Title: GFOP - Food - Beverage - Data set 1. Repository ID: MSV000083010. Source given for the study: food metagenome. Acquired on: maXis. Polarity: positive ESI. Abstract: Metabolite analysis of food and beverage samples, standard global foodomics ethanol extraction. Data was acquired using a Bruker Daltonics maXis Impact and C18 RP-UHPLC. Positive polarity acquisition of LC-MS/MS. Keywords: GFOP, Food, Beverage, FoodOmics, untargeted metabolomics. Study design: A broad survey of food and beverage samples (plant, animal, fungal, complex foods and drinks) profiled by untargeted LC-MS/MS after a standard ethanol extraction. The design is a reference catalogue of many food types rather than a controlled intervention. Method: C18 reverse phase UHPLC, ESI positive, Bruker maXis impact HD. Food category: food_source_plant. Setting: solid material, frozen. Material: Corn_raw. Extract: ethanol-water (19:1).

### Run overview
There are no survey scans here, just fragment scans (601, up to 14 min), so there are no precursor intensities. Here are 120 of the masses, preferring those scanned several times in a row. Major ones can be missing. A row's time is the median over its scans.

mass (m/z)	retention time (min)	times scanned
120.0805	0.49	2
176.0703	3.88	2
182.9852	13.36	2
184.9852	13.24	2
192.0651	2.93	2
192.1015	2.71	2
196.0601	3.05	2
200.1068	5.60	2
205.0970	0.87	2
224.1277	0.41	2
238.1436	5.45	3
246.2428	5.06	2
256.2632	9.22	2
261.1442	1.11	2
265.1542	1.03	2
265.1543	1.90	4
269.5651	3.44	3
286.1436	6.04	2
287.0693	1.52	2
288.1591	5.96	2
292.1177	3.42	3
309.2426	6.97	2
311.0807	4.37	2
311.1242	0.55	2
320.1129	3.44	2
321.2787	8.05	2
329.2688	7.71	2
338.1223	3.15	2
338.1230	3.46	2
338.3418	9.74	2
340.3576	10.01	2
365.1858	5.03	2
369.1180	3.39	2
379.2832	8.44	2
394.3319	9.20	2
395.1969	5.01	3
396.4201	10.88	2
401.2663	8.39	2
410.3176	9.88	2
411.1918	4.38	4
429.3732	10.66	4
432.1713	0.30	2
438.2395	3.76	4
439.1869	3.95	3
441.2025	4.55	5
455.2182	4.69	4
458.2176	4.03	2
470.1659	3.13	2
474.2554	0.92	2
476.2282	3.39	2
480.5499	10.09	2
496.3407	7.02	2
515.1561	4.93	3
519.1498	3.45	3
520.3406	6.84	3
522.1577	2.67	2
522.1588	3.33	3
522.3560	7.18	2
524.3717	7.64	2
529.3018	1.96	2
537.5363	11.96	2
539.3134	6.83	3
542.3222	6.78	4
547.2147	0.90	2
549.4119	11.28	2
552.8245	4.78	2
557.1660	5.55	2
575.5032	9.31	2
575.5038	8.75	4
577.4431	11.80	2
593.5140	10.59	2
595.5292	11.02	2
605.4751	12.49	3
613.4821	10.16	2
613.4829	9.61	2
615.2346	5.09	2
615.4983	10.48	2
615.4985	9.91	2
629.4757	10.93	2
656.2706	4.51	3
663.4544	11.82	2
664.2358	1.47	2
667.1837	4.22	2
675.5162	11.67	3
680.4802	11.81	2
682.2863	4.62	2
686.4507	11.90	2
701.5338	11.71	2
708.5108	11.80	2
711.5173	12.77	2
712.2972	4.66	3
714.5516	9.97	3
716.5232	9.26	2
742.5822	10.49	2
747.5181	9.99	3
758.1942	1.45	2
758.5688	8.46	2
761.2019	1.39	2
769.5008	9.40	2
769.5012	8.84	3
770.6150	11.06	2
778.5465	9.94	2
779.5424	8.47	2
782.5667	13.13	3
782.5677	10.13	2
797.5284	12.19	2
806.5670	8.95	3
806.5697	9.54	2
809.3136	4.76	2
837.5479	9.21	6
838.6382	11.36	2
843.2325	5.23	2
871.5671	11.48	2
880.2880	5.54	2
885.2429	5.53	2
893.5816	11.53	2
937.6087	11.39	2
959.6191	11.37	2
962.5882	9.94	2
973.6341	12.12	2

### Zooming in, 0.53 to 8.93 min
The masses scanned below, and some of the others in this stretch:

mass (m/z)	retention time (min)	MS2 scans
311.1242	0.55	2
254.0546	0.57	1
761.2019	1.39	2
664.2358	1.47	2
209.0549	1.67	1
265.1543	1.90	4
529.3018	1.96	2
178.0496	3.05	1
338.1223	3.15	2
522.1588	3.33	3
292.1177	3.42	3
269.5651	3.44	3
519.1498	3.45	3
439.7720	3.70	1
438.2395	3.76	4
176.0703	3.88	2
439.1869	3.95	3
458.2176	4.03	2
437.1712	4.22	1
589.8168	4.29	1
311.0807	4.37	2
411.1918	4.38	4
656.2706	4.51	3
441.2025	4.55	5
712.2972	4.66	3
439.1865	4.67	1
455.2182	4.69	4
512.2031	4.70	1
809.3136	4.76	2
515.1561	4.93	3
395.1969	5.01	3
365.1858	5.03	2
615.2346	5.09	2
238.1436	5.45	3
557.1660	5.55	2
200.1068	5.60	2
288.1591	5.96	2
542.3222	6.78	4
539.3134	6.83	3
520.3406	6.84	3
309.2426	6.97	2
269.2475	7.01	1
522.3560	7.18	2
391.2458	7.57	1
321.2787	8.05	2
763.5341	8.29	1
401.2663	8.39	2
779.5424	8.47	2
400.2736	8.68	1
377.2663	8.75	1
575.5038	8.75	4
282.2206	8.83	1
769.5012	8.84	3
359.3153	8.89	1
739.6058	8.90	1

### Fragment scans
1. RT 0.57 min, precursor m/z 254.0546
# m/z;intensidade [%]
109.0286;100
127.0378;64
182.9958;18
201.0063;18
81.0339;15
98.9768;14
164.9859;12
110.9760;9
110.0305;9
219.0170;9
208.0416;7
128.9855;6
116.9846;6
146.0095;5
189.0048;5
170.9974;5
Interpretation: Low-mass fragments fit 109.0286 C6H5O2+, 81.0339 C5H5O+.

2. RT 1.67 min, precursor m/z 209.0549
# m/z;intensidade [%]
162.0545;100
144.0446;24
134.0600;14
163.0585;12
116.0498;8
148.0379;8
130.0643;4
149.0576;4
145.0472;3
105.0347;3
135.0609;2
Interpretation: Best ion formula, uncertain: C9H9N2O4+.

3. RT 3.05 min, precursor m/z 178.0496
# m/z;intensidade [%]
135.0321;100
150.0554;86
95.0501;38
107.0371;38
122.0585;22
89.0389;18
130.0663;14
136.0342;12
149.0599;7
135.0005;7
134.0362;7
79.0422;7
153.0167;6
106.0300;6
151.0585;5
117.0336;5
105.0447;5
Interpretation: C9H8NO3+; most likely C9H7NO3 as [M+H]+. No structure assigned. Estimated probability 0.73.
Candidates for C9H7NO3 [M+H]+, with the chance of each: 0.07 5-Methoxyisatin, COc1ccc2c(c1)C(=O)C(=O)N2 | 0.06 6-methoxy-1,3-benzoxazole-2-carbaldehyde, COc1ccc2nc(C=O)oc2c1 | 0.87 other
Peaks: m/z 89.0389 C7H5+ | m/z 107.0371 C6H5NO+• | m/z 117.0336 C8H5O+ | m/z 135.0321 C7H5NO2+• | m/z 150.0554 C8H8NO2+

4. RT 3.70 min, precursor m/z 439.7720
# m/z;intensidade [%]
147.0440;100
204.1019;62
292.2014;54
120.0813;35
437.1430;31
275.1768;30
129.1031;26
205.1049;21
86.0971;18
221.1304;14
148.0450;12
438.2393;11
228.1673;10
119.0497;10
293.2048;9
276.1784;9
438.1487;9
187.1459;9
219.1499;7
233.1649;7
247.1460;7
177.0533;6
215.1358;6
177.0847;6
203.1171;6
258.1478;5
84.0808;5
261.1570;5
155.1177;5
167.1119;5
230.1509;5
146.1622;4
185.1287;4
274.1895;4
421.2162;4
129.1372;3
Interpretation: Low-mass fragments fit 120.0813 C8H10N+, 86.0971 C5H12N+, 84.0808 C5H10N+.

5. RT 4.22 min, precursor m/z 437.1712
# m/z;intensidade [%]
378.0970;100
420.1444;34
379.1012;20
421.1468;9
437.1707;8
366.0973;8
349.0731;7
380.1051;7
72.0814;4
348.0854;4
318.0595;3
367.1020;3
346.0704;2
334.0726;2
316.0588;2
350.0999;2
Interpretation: Mass differences fit NH3 to 420.1444, C3H9N to 378.0970. Formula candidates: C24H25N2O6+, score 0.87. Assuming C24H25N2O6+: fragments: 420.1444 C24H22NO6+, 378.0970 C21H16NO6+, 366.0973 C20H16NO6+.

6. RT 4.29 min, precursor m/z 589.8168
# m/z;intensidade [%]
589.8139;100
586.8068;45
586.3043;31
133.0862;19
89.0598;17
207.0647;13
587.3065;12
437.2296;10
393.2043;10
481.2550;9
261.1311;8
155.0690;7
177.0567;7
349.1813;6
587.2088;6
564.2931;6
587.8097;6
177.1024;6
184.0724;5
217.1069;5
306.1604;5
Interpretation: Low-mass fragments fit 133.0862 C6H13O3+, 89.0598 C4H9O2+.

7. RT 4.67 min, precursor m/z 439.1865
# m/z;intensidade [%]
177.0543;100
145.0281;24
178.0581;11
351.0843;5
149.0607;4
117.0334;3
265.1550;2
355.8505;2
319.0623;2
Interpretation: Best ion formula, uncertain: C24H27N2O6+. Another ion of the same compound would help confirm this. Estimated probability 0.73.
Peaks: m/z 145.0281 C9H5O2+ | m/z 177.0543 C10H9O3+ | m/z 351.0843 C20H15O6+

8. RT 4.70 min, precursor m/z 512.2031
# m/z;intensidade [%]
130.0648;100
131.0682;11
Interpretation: Low-mass fragments fit 130.0648 C9H8N+. Formula candidates: C21H35N3NaO8S+, score 0.14; C26H30N3O8+, score 0.11; C27H34N3O3S2+, score 0.09.

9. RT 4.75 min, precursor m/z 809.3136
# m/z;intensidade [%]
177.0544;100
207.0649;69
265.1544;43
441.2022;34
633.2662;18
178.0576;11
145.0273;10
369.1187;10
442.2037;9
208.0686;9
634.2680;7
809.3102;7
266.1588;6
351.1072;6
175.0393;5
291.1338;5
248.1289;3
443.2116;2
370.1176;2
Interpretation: Best ion formula, uncertain: C41H49N2O15+. Estimated probability 0.85.
Peaks: m/z 145.0273 C9H5O2+ | m/z 175.0393 C10H7O3+ | m/z 177.0544 C10H9O3+ | m/z 207.0649 C11H11O4+ | m/z 265.1544 C14H21N2O3+ | m/z 291.1338 C15H19N2O4+ | m/z 351.1072 C17H19O8+ | m/z 369.1187 C17H21O9+ | m/z 441.2022 C24H29N2O6+ | m/z 809.3102 C41H49N2O15+ precursor

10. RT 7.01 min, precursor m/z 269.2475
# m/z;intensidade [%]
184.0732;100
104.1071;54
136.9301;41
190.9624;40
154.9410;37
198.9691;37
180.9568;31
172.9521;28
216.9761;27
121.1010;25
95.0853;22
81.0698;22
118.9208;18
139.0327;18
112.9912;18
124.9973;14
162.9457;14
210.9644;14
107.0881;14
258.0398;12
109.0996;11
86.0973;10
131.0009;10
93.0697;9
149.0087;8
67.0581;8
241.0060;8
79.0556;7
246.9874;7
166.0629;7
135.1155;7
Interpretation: Low-mass fragments fit 95.0853 C7H11+, 81.0698 C6H9+.

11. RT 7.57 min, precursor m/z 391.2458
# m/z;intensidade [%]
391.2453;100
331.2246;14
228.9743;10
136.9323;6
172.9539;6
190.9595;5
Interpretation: Best ion formula, uncertain: C21H36NaO5+.

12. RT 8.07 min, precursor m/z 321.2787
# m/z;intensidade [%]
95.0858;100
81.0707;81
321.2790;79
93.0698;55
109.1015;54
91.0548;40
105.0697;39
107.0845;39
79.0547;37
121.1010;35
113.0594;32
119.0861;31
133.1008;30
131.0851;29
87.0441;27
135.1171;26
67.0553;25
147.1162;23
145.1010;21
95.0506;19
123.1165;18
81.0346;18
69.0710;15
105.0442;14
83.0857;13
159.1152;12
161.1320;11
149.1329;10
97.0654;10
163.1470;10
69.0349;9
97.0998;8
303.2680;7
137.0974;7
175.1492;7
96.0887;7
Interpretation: C21H37O2+; most likely C21H36O2 as [M+H]+. No structure assigned. Estimated probability 0.71.
Peaks: m/z 79.0547 C6H7+ | m/z 81.0707 C6H9+ | m/z 83.0857 C6H11+ | m/z 87.0441 C4H7O2+ | m/z 91.0548 C7H7+ | m/z 93.0698 C7H9+ | m/z 95.0858 C7H11+ | m/z 97.0654 C6H9O+ | m/z 105.0697 C8H9+ | m/z 107.0845 C8H11+ | m/z 109.1015 C8H13+ | m/z 113.0594 C6H9O2+ | m/z 119.0861 C9H11+ | m/z 121.1010 C9H13+ | m/z 123.1165 C9H15+ | m/z 131.0851 C10H11+ | m/z 133.1008 C10H13+ | m/z 135.1171 C10H15+ | m/z 145.1010 C11H13+ | m/z 147.1162 C11H15+ | m/z 149.1329 C11H17+ | m/z 161.1320 C12H17+ | m/z 163.1470 C12H19+ | m/z 303.2680 C21H35O+ | m/z 321.2790 C21H37O2+ precursor

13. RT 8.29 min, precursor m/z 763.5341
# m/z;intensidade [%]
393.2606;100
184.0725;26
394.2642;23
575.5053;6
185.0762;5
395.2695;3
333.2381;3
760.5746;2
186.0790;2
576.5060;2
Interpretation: Best ion formula, uncertain: C42H76NaO10+. Estimated probability 0.56.
Peaks: m/z 393.2606 C21H38NaO5+ | m/z 575.5053 C37H67O4+

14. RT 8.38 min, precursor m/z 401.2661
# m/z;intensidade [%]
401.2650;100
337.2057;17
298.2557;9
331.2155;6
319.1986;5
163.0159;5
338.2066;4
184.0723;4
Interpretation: Best ion formula, uncertain: C23H38NaO4+. Another ion of the same compound would help confirm this.

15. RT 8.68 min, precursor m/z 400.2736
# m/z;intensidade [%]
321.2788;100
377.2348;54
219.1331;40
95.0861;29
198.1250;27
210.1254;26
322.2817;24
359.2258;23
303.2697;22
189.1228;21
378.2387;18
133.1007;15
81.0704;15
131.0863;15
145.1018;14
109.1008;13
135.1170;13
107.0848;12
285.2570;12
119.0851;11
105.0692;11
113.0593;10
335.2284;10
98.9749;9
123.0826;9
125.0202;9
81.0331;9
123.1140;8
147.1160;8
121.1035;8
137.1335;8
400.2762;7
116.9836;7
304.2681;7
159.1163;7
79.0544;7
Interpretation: Low-mass fragments fit 159.1163 C12H15+, 147.1160 C11H15+, 145.1018 C11H13+, 135.1170 C10H15+, 133.1007 C10H13+, 119.0851 C9H11+, 109.1008 C8H13+, 107.0848 C8H11+, 105.0692 C8H9+, 95.0861 C7H11+, 81.0704 C6H9+, 79.0544 C6H7+.

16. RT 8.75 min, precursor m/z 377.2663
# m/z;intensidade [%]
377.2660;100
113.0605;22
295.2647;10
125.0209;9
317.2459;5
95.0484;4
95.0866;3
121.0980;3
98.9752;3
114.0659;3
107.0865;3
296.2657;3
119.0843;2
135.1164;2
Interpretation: Best ion formula, uncertain: C21H38NaO4+. Another ion of the same compound would help confirm this. Estimated probability 0.87.
Peaks: m/z 95.0484 C6H7O+ | m/z 113.0605 C6H9O2+ | m/z 125.0209 C4H6NaO3+ | m/z 135.1164 C10H15+ | m/z 377.2660 C21H38NaO4+ precursor

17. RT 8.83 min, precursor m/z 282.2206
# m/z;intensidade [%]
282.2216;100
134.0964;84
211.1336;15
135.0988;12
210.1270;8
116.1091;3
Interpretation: [M+H]+ of C20H27N; best candidate, uncertain: N-phenyl-4-(2,4,4-trimethylpentan-2-yl)aniline, CC(C)(C)CC(C)(C)c1ccc(Nc2ccccc2)cc1. Estimated probability 0.58.
Candidates for C20H27N [M+H]+, with the chance of each: 0.58 N-phenyl-4-(2,4,4-trimethylpentan-2-yl)aniline, CC(C)(C)CC(C)(C)c1ccc(Nc2ccccc2)cc1 | 0.10 DBDPA, CC(C)(C)c1ccc(Nc2ccc(C(C)(C)C)cc2)cc1 | 0.06 4-(2-methylheptan-2-yl)-N-phenylaniline, CCCCCC(C)(C)c1ccc(Nc2ccccc2)cc1 | 0.26 other
Peaks: m/z 134.0964 C9H12N+ | m/z 210.1270 C15H16N+ | m/z 282.2216 C20H28N+ precursor

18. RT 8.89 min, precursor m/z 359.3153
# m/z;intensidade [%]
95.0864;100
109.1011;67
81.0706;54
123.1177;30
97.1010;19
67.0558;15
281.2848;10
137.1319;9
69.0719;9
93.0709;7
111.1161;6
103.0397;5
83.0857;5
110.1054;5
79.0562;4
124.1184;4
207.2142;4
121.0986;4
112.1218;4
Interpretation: Low-mass fragments fit 137.1319 C10H17+, 111.1161 C8H15+, 109.1011 C8H13+, 97.1010 C7H13+, 83.0857 C6H11+, 81.0706 C6H9+.

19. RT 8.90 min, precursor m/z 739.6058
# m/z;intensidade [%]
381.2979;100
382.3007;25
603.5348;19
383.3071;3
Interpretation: The ion is C42H84NaO8+. Estimated probability 0.96.
Peaks: m/z 603.5348 C39H71O4+

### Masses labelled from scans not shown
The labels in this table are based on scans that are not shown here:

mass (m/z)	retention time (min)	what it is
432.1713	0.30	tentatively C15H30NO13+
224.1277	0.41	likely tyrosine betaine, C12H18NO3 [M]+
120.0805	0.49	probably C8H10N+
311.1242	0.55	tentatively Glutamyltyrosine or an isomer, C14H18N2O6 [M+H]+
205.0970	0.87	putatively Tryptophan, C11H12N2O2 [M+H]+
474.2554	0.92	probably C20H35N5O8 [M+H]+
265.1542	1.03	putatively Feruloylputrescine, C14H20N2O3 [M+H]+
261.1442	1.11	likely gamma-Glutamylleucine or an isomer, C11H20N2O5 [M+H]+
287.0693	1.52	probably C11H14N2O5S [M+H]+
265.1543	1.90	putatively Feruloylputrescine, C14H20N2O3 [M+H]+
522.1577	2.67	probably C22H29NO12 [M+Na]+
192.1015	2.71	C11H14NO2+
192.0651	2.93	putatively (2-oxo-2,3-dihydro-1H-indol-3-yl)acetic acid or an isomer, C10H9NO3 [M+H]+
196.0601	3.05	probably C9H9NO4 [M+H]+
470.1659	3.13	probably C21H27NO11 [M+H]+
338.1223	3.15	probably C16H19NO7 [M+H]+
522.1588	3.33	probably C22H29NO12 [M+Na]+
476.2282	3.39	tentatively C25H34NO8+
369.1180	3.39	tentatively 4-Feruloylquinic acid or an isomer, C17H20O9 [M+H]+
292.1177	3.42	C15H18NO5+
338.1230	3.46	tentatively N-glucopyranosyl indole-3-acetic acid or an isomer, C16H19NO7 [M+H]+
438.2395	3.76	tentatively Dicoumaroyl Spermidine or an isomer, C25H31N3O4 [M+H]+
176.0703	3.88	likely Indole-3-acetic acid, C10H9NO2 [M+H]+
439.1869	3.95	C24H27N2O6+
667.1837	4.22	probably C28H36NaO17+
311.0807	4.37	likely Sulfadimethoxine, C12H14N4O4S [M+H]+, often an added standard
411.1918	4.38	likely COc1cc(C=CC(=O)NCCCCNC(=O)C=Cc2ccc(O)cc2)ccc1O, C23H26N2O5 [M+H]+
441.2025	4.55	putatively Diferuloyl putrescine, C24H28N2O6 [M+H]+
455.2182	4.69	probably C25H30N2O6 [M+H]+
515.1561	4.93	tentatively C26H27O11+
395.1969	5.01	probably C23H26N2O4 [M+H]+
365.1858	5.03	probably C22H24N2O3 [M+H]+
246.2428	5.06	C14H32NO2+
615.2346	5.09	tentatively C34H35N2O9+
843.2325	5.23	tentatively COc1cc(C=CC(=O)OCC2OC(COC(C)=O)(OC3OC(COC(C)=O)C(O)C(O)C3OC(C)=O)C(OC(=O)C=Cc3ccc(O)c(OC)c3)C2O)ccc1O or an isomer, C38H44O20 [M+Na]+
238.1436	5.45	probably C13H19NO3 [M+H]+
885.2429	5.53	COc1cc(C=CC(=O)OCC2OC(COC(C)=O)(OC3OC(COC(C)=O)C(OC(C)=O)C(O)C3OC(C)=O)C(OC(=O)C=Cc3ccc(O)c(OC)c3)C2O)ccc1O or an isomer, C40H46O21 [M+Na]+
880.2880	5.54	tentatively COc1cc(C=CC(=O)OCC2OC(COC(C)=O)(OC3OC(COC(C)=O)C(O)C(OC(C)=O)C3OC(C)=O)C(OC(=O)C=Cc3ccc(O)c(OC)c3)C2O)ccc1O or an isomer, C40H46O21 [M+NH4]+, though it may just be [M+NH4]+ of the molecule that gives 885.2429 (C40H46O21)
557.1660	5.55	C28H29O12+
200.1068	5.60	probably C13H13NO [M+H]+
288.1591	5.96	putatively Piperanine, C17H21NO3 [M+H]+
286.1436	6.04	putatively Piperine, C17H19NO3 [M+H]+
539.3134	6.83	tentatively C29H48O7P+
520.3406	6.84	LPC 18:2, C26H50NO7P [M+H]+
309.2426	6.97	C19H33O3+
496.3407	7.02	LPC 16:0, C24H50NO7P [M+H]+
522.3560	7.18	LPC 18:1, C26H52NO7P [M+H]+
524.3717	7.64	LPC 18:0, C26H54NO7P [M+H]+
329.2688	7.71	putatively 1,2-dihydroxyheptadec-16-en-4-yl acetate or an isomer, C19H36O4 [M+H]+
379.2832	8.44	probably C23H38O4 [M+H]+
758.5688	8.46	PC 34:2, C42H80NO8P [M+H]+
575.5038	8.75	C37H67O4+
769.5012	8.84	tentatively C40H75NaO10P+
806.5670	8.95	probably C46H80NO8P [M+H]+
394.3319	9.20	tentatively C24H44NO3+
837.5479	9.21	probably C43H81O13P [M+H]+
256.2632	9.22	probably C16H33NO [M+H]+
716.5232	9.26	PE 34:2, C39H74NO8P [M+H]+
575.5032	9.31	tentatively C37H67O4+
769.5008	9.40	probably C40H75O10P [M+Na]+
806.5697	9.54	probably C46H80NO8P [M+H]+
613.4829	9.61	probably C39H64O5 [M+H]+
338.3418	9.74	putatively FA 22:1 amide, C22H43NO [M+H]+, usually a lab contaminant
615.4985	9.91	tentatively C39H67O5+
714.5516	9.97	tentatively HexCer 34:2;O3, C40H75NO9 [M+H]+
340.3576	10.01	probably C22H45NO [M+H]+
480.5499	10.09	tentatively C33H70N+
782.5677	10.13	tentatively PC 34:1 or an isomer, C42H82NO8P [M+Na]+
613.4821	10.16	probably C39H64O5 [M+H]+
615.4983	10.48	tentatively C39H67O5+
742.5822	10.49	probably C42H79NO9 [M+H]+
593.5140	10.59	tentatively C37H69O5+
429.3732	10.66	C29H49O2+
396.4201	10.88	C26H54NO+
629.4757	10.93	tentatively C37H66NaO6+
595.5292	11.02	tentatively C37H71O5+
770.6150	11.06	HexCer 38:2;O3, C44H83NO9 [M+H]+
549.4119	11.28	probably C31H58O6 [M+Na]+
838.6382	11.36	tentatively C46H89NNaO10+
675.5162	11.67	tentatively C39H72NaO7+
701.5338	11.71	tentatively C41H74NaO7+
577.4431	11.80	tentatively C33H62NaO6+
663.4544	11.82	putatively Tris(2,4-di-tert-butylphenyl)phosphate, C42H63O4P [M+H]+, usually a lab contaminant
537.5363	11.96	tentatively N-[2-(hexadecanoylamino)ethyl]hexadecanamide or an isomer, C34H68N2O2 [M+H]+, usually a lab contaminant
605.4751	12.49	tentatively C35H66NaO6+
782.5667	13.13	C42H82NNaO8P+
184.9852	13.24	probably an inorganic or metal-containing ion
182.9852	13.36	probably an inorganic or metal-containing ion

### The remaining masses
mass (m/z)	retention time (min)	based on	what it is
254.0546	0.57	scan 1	unknown
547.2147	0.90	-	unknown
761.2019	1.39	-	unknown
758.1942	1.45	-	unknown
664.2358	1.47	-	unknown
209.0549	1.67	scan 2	tentatively C9H9N2O4+
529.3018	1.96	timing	probably [2M+H]+ of the molecule that gives 265.1543 (putatively Feruloylputrescine)
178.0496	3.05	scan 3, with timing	probably [M+H-H2O]+ of the molecule that gives 196.0601 (C9H9NO4)
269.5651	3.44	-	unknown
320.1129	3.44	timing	probably [M+H-H2O]+ of the molecule that gives 338.1230 (tentatively N-glucopyranosyl indole-3-acetic acid or an isomer)
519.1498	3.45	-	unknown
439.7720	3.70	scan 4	unknown
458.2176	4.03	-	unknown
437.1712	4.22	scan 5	unknown
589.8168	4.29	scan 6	unknown
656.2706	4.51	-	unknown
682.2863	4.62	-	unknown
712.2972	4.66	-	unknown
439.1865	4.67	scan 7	tentatively C24H27N2O6+
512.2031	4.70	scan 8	unknown
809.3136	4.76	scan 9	tentatively C41H49N2O15+
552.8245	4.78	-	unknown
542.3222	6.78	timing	probably [M+Na]+ of the molecule that gives 520.3406 (LPC 18:2)
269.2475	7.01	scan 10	unknown
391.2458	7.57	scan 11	tentatively C21H36NaO5+
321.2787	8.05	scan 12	probably C21H36O2 [M+H]+
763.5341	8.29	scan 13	tentatively C42H76NaO10+
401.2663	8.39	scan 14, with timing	probably [M+Na]+ of the molecule that gives 379.2832 (C23H38O4)
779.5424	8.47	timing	probably [2M+Na]+ of the molecule that gives 379.2832 (C23H38O4)
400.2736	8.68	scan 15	unknown
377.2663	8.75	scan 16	tentatively C21H38NaO4+
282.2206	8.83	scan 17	tentatively N-phenyl-4-(2,4,4-trimethylpentan-2-yl)aniline, C20H27N [M+H]+, usually a lab contaminant
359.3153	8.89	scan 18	unknown
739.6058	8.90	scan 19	C42H84NaO8+
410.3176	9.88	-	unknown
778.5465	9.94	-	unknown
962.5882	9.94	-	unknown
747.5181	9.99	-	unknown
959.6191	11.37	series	likely a PEG-type polymer or detergent, in a series 44.026 Da apart in neutral mass
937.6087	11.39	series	likely a PEG-type polymer or detergent, in a series 44.026 Da apart in neutral mass
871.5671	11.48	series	likely a PEG-type polymer or detergent, in a series 44.026 Da apart in neutral mass
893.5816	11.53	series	likely a PEG-type polymer or detergent, in a series 44.026 Da apart in neutral mass
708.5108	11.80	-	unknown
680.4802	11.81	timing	probably [M+NH4]+ of the molecule that gives 663.4544 (putatively Tris(2,4-di-tert-butylphenyl)phosphate), usually a lab contaminant
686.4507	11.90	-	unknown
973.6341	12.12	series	likely a PEG-type polymer or detergent, in a series 44.026 Da apart in neutral mass
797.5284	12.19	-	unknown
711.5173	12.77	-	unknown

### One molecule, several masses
- At 1.90 min, 2 masses probably come from one molecule, putatively Feruloylputrescine (C14H20N2O3): 265.1543 [M+H]+ and 529.3018 [2M+H]+.
- At 3.05 min, 2 masses probably come from one molecule, C9H9NO4: 196.0601 [M+H]+ and 178.0496 [M+H-H2O]+.
- At 3.46 min, 2 masses probably come from one molecule, tentatively N-glucopyranosyl indole-3-acetic acid or an isomer (C16H19NO7): 338.1230 [M+H]+ and 320.1129 [M+H-H2O]+.
- At 6.84 min, 2 masses probably come from one molecule, LPC 18:2 (C26H50NO7P): 520.3406 [M+H]+ and 542.3222 [M+Na]+.
- At 8.44 min, 3 masses probably come from one molecule, C23H38O4: 379.2832 [M+H]+, 401.2663 [M+Na]+ and 779.5424 [2M+Na]+.
- At 11.82 min, 2 masses probably come from one molecule, putatively Tris(2,4-di-tert-butylphenyl)phosphate (C42H63O4P), usually a lab contaminant: 663.4544 [M+H]+ and 680.4802 [M+NH4]+.